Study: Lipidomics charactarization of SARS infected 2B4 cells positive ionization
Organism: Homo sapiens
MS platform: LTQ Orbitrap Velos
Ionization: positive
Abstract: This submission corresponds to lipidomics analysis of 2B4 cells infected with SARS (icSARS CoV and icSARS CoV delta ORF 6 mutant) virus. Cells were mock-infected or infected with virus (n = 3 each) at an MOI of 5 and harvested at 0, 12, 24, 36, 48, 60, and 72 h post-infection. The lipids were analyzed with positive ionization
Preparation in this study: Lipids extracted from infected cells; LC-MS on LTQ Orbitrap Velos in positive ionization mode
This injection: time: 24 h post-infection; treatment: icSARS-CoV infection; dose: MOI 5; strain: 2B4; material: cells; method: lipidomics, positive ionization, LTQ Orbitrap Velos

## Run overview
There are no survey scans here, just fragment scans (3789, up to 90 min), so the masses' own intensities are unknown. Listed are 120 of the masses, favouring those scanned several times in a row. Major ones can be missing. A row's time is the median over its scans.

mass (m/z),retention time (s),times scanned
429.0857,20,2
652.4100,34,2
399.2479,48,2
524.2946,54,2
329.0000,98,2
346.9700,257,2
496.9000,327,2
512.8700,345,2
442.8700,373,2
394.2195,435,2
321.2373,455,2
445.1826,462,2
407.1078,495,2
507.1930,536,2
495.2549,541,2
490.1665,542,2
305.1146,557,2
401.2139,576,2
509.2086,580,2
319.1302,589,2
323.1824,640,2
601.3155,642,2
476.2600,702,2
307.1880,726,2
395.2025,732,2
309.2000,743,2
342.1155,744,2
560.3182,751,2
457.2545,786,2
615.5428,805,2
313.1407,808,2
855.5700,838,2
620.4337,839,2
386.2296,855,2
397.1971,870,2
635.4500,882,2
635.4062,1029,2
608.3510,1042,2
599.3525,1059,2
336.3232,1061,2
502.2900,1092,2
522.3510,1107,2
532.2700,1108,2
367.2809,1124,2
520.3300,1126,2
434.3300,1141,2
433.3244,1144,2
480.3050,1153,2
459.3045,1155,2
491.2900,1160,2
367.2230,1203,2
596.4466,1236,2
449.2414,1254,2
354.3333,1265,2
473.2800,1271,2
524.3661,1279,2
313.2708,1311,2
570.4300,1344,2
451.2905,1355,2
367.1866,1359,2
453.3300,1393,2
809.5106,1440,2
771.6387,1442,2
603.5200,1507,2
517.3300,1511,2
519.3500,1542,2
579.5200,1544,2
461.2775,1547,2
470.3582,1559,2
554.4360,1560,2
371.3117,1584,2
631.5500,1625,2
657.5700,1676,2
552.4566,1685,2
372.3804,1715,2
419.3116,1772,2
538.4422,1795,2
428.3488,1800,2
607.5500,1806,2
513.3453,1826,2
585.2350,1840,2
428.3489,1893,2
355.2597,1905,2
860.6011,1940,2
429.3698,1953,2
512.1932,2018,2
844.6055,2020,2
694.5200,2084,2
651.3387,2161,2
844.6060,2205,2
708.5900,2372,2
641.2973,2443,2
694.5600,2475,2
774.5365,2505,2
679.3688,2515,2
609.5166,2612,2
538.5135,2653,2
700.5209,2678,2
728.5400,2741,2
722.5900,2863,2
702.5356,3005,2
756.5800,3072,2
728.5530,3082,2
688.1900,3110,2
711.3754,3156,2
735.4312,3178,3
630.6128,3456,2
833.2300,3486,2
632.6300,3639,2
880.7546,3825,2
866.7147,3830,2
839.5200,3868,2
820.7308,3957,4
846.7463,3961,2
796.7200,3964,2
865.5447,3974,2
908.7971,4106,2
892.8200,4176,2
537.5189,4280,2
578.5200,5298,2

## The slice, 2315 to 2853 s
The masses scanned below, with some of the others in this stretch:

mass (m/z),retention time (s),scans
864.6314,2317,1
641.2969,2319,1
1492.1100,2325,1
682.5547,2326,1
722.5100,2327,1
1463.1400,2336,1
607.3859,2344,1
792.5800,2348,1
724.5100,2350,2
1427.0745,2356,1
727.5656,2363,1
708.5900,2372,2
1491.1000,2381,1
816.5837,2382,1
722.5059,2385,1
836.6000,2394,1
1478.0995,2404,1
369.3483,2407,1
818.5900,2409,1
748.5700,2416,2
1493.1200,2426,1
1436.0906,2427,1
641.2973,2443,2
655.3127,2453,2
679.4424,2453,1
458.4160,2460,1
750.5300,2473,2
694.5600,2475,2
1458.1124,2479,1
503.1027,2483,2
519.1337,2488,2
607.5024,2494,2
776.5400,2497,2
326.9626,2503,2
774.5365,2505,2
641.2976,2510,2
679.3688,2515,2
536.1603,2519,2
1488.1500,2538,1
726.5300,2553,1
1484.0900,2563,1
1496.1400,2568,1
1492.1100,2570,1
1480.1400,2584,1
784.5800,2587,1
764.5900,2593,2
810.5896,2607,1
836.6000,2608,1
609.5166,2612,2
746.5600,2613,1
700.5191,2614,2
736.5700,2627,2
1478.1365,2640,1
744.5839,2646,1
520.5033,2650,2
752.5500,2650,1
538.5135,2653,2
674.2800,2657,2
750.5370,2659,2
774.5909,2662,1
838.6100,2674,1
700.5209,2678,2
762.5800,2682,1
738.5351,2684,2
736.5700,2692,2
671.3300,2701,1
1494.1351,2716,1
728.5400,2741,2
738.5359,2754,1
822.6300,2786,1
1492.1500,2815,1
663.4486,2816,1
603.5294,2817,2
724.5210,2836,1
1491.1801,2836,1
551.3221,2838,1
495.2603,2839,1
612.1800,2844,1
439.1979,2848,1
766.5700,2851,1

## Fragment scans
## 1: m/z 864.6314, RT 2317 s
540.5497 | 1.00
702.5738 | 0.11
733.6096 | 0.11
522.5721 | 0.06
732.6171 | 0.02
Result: The ion is C46H90NO13+. This scan alone may not settle the call.

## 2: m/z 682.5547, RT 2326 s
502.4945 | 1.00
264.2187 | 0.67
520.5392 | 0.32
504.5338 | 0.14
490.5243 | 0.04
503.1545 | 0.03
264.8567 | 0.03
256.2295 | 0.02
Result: Reads as inorganic or metal-containing ion. This scan alone may not settle the call. Estimated probability 0.78.

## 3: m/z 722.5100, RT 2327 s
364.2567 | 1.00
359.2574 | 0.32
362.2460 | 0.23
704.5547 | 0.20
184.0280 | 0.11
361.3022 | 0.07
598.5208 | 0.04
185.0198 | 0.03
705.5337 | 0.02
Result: C41H73NO7P+; most likely C41H72NO7P as [M+H]+. No structure assigned. Estimated probability 0.80. Class: Glycerophospholipids.
Peak formulas, by exact mass:
  m/z 359.2574 C26H33N+•
  m/z 362.2460 C25H32NO+
  m/z 364.2567 C18H39NO4P+

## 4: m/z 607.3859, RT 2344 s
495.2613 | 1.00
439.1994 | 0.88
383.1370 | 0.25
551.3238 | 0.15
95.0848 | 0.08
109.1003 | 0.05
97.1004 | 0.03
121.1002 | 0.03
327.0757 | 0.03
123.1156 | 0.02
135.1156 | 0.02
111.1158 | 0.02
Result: C38H56O4P+; most likely C38H55O4P as [M+H]+. No structure assigned. Estimated probability 0.87. Class: Organic phosphoric acids and derivatives.
Possible structures for C38H55O4P [M+H]+ (probability):
  0.16 CC(C)(C)c1ccc(OP(=O)(Oc2ccc(C(C)(C)C)cc2C(C)(C)C)Oc2ccc(C(C)(C)C)cc2C(C)(C)C)cc1 (in silico)
  0.04 (2-tert-butylphenyl) bis(2,4-ditert-butylphenyl) phosphate, CC(C)(C)c1ccc(OP(=O)(Oc2ccccc2C(C)(C)C)Oc2ccc(C(C)(C)C)cc2C(C)(C)C)c(C(C)(C)C)c1
  0.80 not listed
Peak formulas, by exact mass:
  m/z 95.0848 C7H11+
  m/z 109.1003 C8H13+
  m/z 383.1370 C22H24O4P+
  m/z 439.1994 C26H32O4P+
  m/z 495.2613 C30H40O4P+
  m/z 551.3238 C34H48O4P+ (C4H8 lost)

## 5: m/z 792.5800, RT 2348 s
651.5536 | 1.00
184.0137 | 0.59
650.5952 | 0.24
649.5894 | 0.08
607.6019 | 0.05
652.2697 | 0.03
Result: Ion formula probably C46H83NO7P+. This scan alone may not settle the call. Estimated probability 0.73.
Peak formulas, by exact mass:
  m/z 184.0137 C7H7NO3P+

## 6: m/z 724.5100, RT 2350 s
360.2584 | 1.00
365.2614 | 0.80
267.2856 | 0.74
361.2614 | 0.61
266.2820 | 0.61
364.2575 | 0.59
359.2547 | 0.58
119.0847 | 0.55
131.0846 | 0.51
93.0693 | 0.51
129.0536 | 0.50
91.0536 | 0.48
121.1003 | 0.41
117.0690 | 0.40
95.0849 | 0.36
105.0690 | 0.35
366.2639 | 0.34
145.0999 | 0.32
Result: Small ions: 145.0999 C11H13+, 131.0846 C10H11+, 129.0536 C6H9O3+, 121.1003 C9H13+, 119.0847 C9H11+, 117.0690 C9H9+, 105.0690 C8H9+, 95.0849 C7H11+, 93.0693 C7H9+, 91.0536 C7H7+. Possible markers: 91.0536 (benzyl or tropylium).

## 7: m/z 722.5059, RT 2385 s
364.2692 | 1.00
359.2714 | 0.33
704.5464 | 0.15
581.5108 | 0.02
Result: Ion formula probably C41H73NO7P+. This scan alone may not settle the call. Estimated probability 0.81.
Peak formulas, by exact mass:
  m/z 359.2714 C27H35+

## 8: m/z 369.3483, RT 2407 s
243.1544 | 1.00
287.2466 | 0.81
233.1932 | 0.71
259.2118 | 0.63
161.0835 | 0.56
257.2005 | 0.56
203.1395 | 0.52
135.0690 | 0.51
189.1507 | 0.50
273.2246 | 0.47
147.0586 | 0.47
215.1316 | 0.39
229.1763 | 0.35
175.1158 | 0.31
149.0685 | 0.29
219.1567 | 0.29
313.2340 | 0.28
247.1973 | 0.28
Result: The ion is C27H45+. This scan alone may not settle the call. Much of the strong signal is not assigned to this ion.

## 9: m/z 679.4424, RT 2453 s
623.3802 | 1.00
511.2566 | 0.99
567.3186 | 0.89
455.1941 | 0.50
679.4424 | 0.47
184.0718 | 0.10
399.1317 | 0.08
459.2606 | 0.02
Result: C42H64O5P+; most likely C42H63O5P as [M+H]+. No structure assigned. Estimated probability 0.81. Class: Organic phosphoric acids and derivatives.
Peak formulas, by exact mass:
  m/z 399.1317 C22H24O5P+
  m/z 455.1941 C26H32O5P+
  m/z 511.2566 C30H40O5P+
  m/z 567.3186 C34H48O5P+
  m/z 623.3802 C38H56O5P+ (C4H8 lost)
  m/z 679.4424 C42H64O5P+ (precursor)

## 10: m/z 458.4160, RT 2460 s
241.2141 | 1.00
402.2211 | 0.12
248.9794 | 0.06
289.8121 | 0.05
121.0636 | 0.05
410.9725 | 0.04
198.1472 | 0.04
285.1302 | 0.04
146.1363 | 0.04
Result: Ion formula probably C27H56NO4+. Estimated probability 0.71. Class: Fatty Acyls.
Peak formulas, by exact mass:
  m/z 121.0636 C8H9O+
  m/z 198.1472 C11H20NO2+
  m/z 241.2141 C15H29O2+

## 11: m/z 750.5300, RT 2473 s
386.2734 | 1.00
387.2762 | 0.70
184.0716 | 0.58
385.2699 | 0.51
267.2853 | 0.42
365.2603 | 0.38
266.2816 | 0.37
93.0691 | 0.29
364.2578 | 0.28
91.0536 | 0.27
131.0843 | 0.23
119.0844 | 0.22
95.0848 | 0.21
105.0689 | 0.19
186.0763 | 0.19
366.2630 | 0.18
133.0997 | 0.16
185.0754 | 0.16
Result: Small ions: 133.0997 C10H13+, 131.0843 C10H11+, 119.0844 C9H11+, 105.0689 C8H9+, 95.0848 C7H11+, 93.0691 C7H9+, 91.0536 C7H7+. Possible markers: 91.0536 (benzyl or tropylium).

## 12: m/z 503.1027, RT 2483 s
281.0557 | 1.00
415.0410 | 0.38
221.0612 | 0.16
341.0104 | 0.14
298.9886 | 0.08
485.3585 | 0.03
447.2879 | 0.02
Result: Reads as siloxane background ion. This scan alone may not settle the call. Estimated probability 0.93.

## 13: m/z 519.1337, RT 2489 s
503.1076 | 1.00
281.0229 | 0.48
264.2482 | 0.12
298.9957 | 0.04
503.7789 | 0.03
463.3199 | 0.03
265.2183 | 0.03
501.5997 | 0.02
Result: Reads as siloxane background ion. This scan alone may not settle the call. Estimated probability 0.93.

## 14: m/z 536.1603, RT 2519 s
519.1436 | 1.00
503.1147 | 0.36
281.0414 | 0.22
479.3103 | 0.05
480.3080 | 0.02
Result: Reads as siloxane background ion. This scan alone may not settle the call. Estimated probability 0.93.

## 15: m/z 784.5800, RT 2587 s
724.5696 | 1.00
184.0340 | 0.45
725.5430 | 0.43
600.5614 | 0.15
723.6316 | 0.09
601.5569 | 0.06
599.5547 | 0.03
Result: Ion formula probably C44H83NO8P+. This scan alone may not settle the call. Estimated probability 0.69.
Peak formulas, by exact mass:
  m/z 724.5696 C43H81O6P+•
  m/z 725.5430 C42H78O7P+ (C2H5NO lost)

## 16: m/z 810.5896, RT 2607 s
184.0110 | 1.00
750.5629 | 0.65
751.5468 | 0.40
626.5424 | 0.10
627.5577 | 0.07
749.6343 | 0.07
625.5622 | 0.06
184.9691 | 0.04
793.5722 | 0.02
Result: A weak lead: PC 38:4, C46H84NO8P, [M+H]+. This scan alone may not settle the call. Estimated probability 0.50.
Peak formulas, by exact mass:
  m/z 625.5622 C39H78O3P+
  m/z 751.5468 C43H78NO7P+•

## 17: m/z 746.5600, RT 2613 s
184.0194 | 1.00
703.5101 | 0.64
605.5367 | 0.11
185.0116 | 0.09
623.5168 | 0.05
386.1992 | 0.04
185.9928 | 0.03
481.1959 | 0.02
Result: Candidate ion formulas, none certain: C41H81NO8P+, score 0.22.

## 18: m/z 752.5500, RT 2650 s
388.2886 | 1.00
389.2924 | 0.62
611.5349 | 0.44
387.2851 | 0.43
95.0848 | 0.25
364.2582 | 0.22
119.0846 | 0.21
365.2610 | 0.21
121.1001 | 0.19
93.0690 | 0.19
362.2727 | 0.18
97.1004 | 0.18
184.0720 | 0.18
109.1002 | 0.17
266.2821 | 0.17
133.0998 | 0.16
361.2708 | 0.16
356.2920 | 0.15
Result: Ion formula probably C43H79NO7P+. This scan alone may not settle the call. Estimated probability 0.67.
Peak formulas, by exact mass:
  m/z 93.0690 C7H9+
  m/z 95.0848 C7H11+
  m/z 97.1004 C7H13+
  m/z 109.1002 C8H13+
  m/z 119.0846 C9H11+
  m/z 121.1001 C9H13+
  m/z 133.0998 C10H13+
  m/z 184.0720 C5H15NO4P+
  m/z 266.2821 C18H36N+
  m/z 356.2920 C24H38NO+
  m/z 361.2708 C23H37O3+
  m/z 364.2582 C18H39NO4P+
  m/z 387.2851 C25H39O3+
  m/z 611.5349 C41H71O3+

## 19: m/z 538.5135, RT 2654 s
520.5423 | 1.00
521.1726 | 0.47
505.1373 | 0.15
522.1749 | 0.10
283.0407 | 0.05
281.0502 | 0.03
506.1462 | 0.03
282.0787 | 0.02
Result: Ion formula probably C34H68NO3+. This scan alone may not settle the call. Much of the strong signal is not assigned to this ion.

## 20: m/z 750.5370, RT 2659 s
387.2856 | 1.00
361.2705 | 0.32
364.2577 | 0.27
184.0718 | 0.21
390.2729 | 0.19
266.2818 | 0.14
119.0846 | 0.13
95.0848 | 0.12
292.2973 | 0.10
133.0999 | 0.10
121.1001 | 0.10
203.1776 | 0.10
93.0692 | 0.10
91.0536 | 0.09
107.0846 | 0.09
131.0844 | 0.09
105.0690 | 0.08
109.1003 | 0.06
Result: The ion is C43H77NO7P+. Estimated probability 1.00. Class: Glycerophospholipids.
Peak formulas, by exact mass:
  m/z 91.0536 C7H7+
  m/z 93.0692 C7H9+
  m/z 95.0848 C7H11+
  m/z 105.0690 C8H9+
  m/z 107.0846 C8H11+
  m/z 109.1003 C8H13+
  m/z 119.0846 C9H11+
  m/z 121.1001 C9H13+
  m/z 131.0844 C10H11+
  m/z 133.0999 C10H13+
  m/z 184.0718 C5H15NO4P+
  m/z 203.1776 C15H23+
  m/z 266.2818 C18H36N+
  m/z 292.2973 C20H38N+
  m/z 361.2705 C23H37O3+
  m/z 364.2577 C18H39NO4P+
  m/z 387.2856 C25H39O3+
  m/z 390.2729 C20H41NO4P+

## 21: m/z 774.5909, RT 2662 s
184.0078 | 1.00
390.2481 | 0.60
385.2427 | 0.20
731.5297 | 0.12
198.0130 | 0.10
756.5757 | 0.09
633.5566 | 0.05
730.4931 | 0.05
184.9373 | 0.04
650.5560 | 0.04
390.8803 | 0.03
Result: Ion formula probably C43H85NO8P+. This scan alone may not settle the call.

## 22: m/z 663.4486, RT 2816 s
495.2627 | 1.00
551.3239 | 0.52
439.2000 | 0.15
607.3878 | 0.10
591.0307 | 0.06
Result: Likely Tris(2,4-di-tert-butylphenyl)phosphate, CC(C)(C)c1ccc(OP(=O)(Oc2ccc(C(C)(C)C)cc2C(C)(C)C)Oc2ccc(C(C)(C)C)cc2C(C)(C)C)c(C(C)(C)C)c1 or a close isomer (C42H63O4P, [M+H]+). Estimated probability 0.75. Class: Organic phosphoric acids and derivatives.
Possible structures for C42H63O4P [M+H]+ (probability):
  0.40 Tris(2,4-di-tert-butylphenyl)phosphate, CC(C)(C)c1ccc(OP(=O)(Oc2ccc(C(C)(C)C)cc2C(C)(C)C)Oc2ccc(C(C)(C)C)cc2C(C)(C)C)c(C(C)(C)C)c1
  0.04 tris(3,5-ditert-butylphenyl) phosphate, CC(C)(C)c1cc(OP(=O)(Oc2cc(C(C)(C)C)cc(C(C)(C)C)c2)Oc2cc(C(C)(C)C)cc(C(C)(C)C)c2)cc(C(C)(C)C)c1
  0.56 not listed
Peak formulas, by exact mass:
  m/z 439.2000 C26H32O4P+
  m/z 495.2627 C30H40O4P+
  m/z 551.3239 C34H48O4P+
  m/z 607.3878 C38H56O4P+ (C4H8 lost)

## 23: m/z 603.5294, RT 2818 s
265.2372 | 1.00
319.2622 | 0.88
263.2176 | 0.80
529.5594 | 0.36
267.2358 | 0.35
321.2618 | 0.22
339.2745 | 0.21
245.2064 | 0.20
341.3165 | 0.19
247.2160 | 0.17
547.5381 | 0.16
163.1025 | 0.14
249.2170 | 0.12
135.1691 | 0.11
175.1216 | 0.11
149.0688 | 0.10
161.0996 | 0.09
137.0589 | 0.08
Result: Ion formula probably C39H71O4+.

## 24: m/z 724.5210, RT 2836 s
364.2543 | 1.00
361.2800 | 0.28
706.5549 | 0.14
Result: Ion formula probably C41H75NO7P+.

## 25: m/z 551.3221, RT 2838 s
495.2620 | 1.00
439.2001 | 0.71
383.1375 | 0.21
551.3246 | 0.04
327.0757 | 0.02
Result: Tentatively bis(2,4-ditert-butylphenyl) phenyl phosphate, CC(C)(C)c1ccc(OP(=O)(Oc2ccccc2)Oc2ccc(C(C)(C)C)cc2C(C)(C)C)c(C(C)(C)C)c1 or a related isomer (C34H47O4P, [M+H]+). Estimated probability 0.52. Class: Organic phosphoric acids and derivatives.
Possible structures for C34H47O4P [M+H]+ (probability):
  0.34 bis(2,4-ditert-butylphenyl) phenyl phosphate, CC(C)(C)c1ccc(OP(=O)(Oc2ccccc2)Oc2ccc(C(C)(C)C)cc2C(C)(C)C)c(C(C)(C)C)c1
  0.66 not listed
Peak formulas, by exact mass:
  m/z 383.1375 C22H24O4P+
  m/z 439.2001 C26H32O4P+
  m/z 495.2620 C30H40O4P+ (C4H8 lost)
  m/z 551.3246 C34H48O4P+ (precursor)

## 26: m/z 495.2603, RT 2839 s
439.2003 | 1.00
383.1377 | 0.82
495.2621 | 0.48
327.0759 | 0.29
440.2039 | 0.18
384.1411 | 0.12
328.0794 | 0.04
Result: C30H40O4P+; most likely C30H39O4P as [M+H]+. No structure assigned. Estimated probability 0.97. Class: Organic phosphoric acids and derivatives.
Possible structures for C30H39O4P [M+H]+ (probability):
  0.50 tris(4-tert-butylphenyl) phosphate, CC(C)(C)c1ccc(OP(=O)(Oc2ccc(C(C)(C)C)cc2)Oc2ccc(C(C)(C)C)cc2)cc1
  0.09 Tris(tert-butylphenyl) phosphate, CC(C)(C)c1ccccc1OP(=O)(Oc1ccccc1C(C)(C)C)Oc1ccccc1C(C)(C)C
  0.06 tris[4-(2-methylpropyl)phenyl] phosphate, CC(C)Cc1ccc(OP(=O)(Oc2ccc(CC(C)C)cc2)Oc2ccc(CC(C)C)cc2)cc1
  0.35 not listed
Peak formulas, by exact mass:
  m/z 327.0759 C18H16O4P+
  m/z 383.1377 C22H24O4P+
  m/z 439.2003 C26H32O4P+ (C4H8 lost)
  m/z 495.2621 C30H40O4P+ (precursor)

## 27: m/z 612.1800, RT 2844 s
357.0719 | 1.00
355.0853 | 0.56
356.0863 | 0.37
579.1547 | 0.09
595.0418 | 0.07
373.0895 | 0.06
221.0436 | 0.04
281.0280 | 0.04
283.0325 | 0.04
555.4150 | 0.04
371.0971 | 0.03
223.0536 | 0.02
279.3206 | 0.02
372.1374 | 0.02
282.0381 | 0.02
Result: Reads as siloxane background ion. This scan alone may not settle the call. Estimated probability 0.93.

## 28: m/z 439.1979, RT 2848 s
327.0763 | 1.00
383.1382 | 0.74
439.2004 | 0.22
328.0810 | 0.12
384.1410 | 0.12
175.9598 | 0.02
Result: C26H32O4P+; most likely C26H31O4P as [M+H]+. No structure assigned. Estimated probability 0.78.
Peak formulas, by exact mass:
  m/z 327.0763 C18H16O4P+
  m/z 383.1382 C22H24O4P+ (C4H8 lost)
  m/z 439.2004 C26H32O4P+ (precursor)

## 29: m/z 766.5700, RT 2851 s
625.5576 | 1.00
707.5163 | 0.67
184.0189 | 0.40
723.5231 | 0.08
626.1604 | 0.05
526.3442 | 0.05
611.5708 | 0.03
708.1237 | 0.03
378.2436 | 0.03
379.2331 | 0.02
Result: Ion formula probably C44H81NO7P+. This scan alone may not settle the call.

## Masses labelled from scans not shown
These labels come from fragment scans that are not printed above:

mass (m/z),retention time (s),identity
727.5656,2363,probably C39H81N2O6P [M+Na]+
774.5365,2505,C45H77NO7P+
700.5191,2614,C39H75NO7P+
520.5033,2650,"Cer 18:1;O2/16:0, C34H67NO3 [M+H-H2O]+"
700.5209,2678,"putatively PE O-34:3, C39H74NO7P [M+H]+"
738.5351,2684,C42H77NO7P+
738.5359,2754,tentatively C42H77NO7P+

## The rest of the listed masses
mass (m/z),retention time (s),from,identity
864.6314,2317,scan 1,probably C46H90NO13+
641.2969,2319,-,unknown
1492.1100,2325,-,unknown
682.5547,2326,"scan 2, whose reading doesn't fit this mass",unknown
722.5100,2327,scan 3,probably C41H72NO7P [M+H]+
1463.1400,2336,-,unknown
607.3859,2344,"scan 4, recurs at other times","probably C38H55O4P [M+H]+ (perhaps background, or a peak's tail)"
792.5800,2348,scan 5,tentatively C46H83NO7P+
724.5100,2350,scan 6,unknown
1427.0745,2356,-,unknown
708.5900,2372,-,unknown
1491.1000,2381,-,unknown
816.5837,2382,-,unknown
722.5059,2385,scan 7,tentatively C41H73NO7P+
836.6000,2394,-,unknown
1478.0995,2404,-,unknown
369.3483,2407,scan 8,probably C27H45+ (the spectrum may be mixed)
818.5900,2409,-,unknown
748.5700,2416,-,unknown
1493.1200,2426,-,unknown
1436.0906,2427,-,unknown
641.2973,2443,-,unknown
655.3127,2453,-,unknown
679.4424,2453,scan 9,probably C42H63O5P [M+H]+
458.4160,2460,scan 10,tentatively C27H56NO4+
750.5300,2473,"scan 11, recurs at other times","unknown (perhaps background, or a peak's tail)"
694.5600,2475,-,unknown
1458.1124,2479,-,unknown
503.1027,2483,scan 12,probably a siloxane background ion
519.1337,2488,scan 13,probably a siloxane background ion
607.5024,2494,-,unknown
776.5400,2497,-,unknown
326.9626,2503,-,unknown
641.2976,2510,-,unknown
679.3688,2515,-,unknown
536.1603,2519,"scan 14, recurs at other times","probably a siloxane background ion (perhaps background, or a peak's tail)"
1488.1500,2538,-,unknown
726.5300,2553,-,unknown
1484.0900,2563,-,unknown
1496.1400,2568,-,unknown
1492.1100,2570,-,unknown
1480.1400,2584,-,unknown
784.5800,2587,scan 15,tentatively C44H83NO8P+
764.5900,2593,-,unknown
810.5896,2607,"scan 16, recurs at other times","tentatively PC 38:4, C46H84NO8P [M+H]+ (perhaps background, or a peak's tail)"
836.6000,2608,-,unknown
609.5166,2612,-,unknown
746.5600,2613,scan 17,unknown
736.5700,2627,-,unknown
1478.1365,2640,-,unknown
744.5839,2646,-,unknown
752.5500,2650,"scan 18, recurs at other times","tentatively C43H79NO7P+ (perhaps background, or a peak's tail)"
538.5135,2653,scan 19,tentatively C34H68NO3+ (the spectrum may be mixed)
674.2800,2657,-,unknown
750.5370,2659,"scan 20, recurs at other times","C43H77NO7P+ (perhaps background, or a peak's tail)"
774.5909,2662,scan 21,tentatively C43H85NO8P+
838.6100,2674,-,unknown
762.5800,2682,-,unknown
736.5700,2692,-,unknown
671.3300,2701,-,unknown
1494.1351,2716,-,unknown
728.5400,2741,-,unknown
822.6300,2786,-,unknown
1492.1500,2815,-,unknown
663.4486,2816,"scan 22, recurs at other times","likely Tris(2,4-di-tert-butylphenyl)phosphate or an isomer, C42H63O4P [M+H]+, usually a lab contaminant (perhaps background, or a peak's tail)"
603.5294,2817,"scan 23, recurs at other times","tentatively C39H71O4+ (perhaps background, or a peak's tail)"
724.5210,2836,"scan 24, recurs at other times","tentatively C41H75NO7P+ (perhaps background, or a peak's tail)"
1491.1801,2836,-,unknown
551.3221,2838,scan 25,"tentatively bis(2,4-ditert-butylphenyl) phenyl phosphate or an isomer, C34H47O4P [M+H]+, usually a lab contaminant"
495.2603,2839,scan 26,probably C30H39O4P [M+H]+
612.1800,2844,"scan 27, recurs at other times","probably a siloxane background ion (perhaps background, or a peak's tail)"
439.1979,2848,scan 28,probably C26H31O4P [M+H]+
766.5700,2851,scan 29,tentatively C44H81NO7P+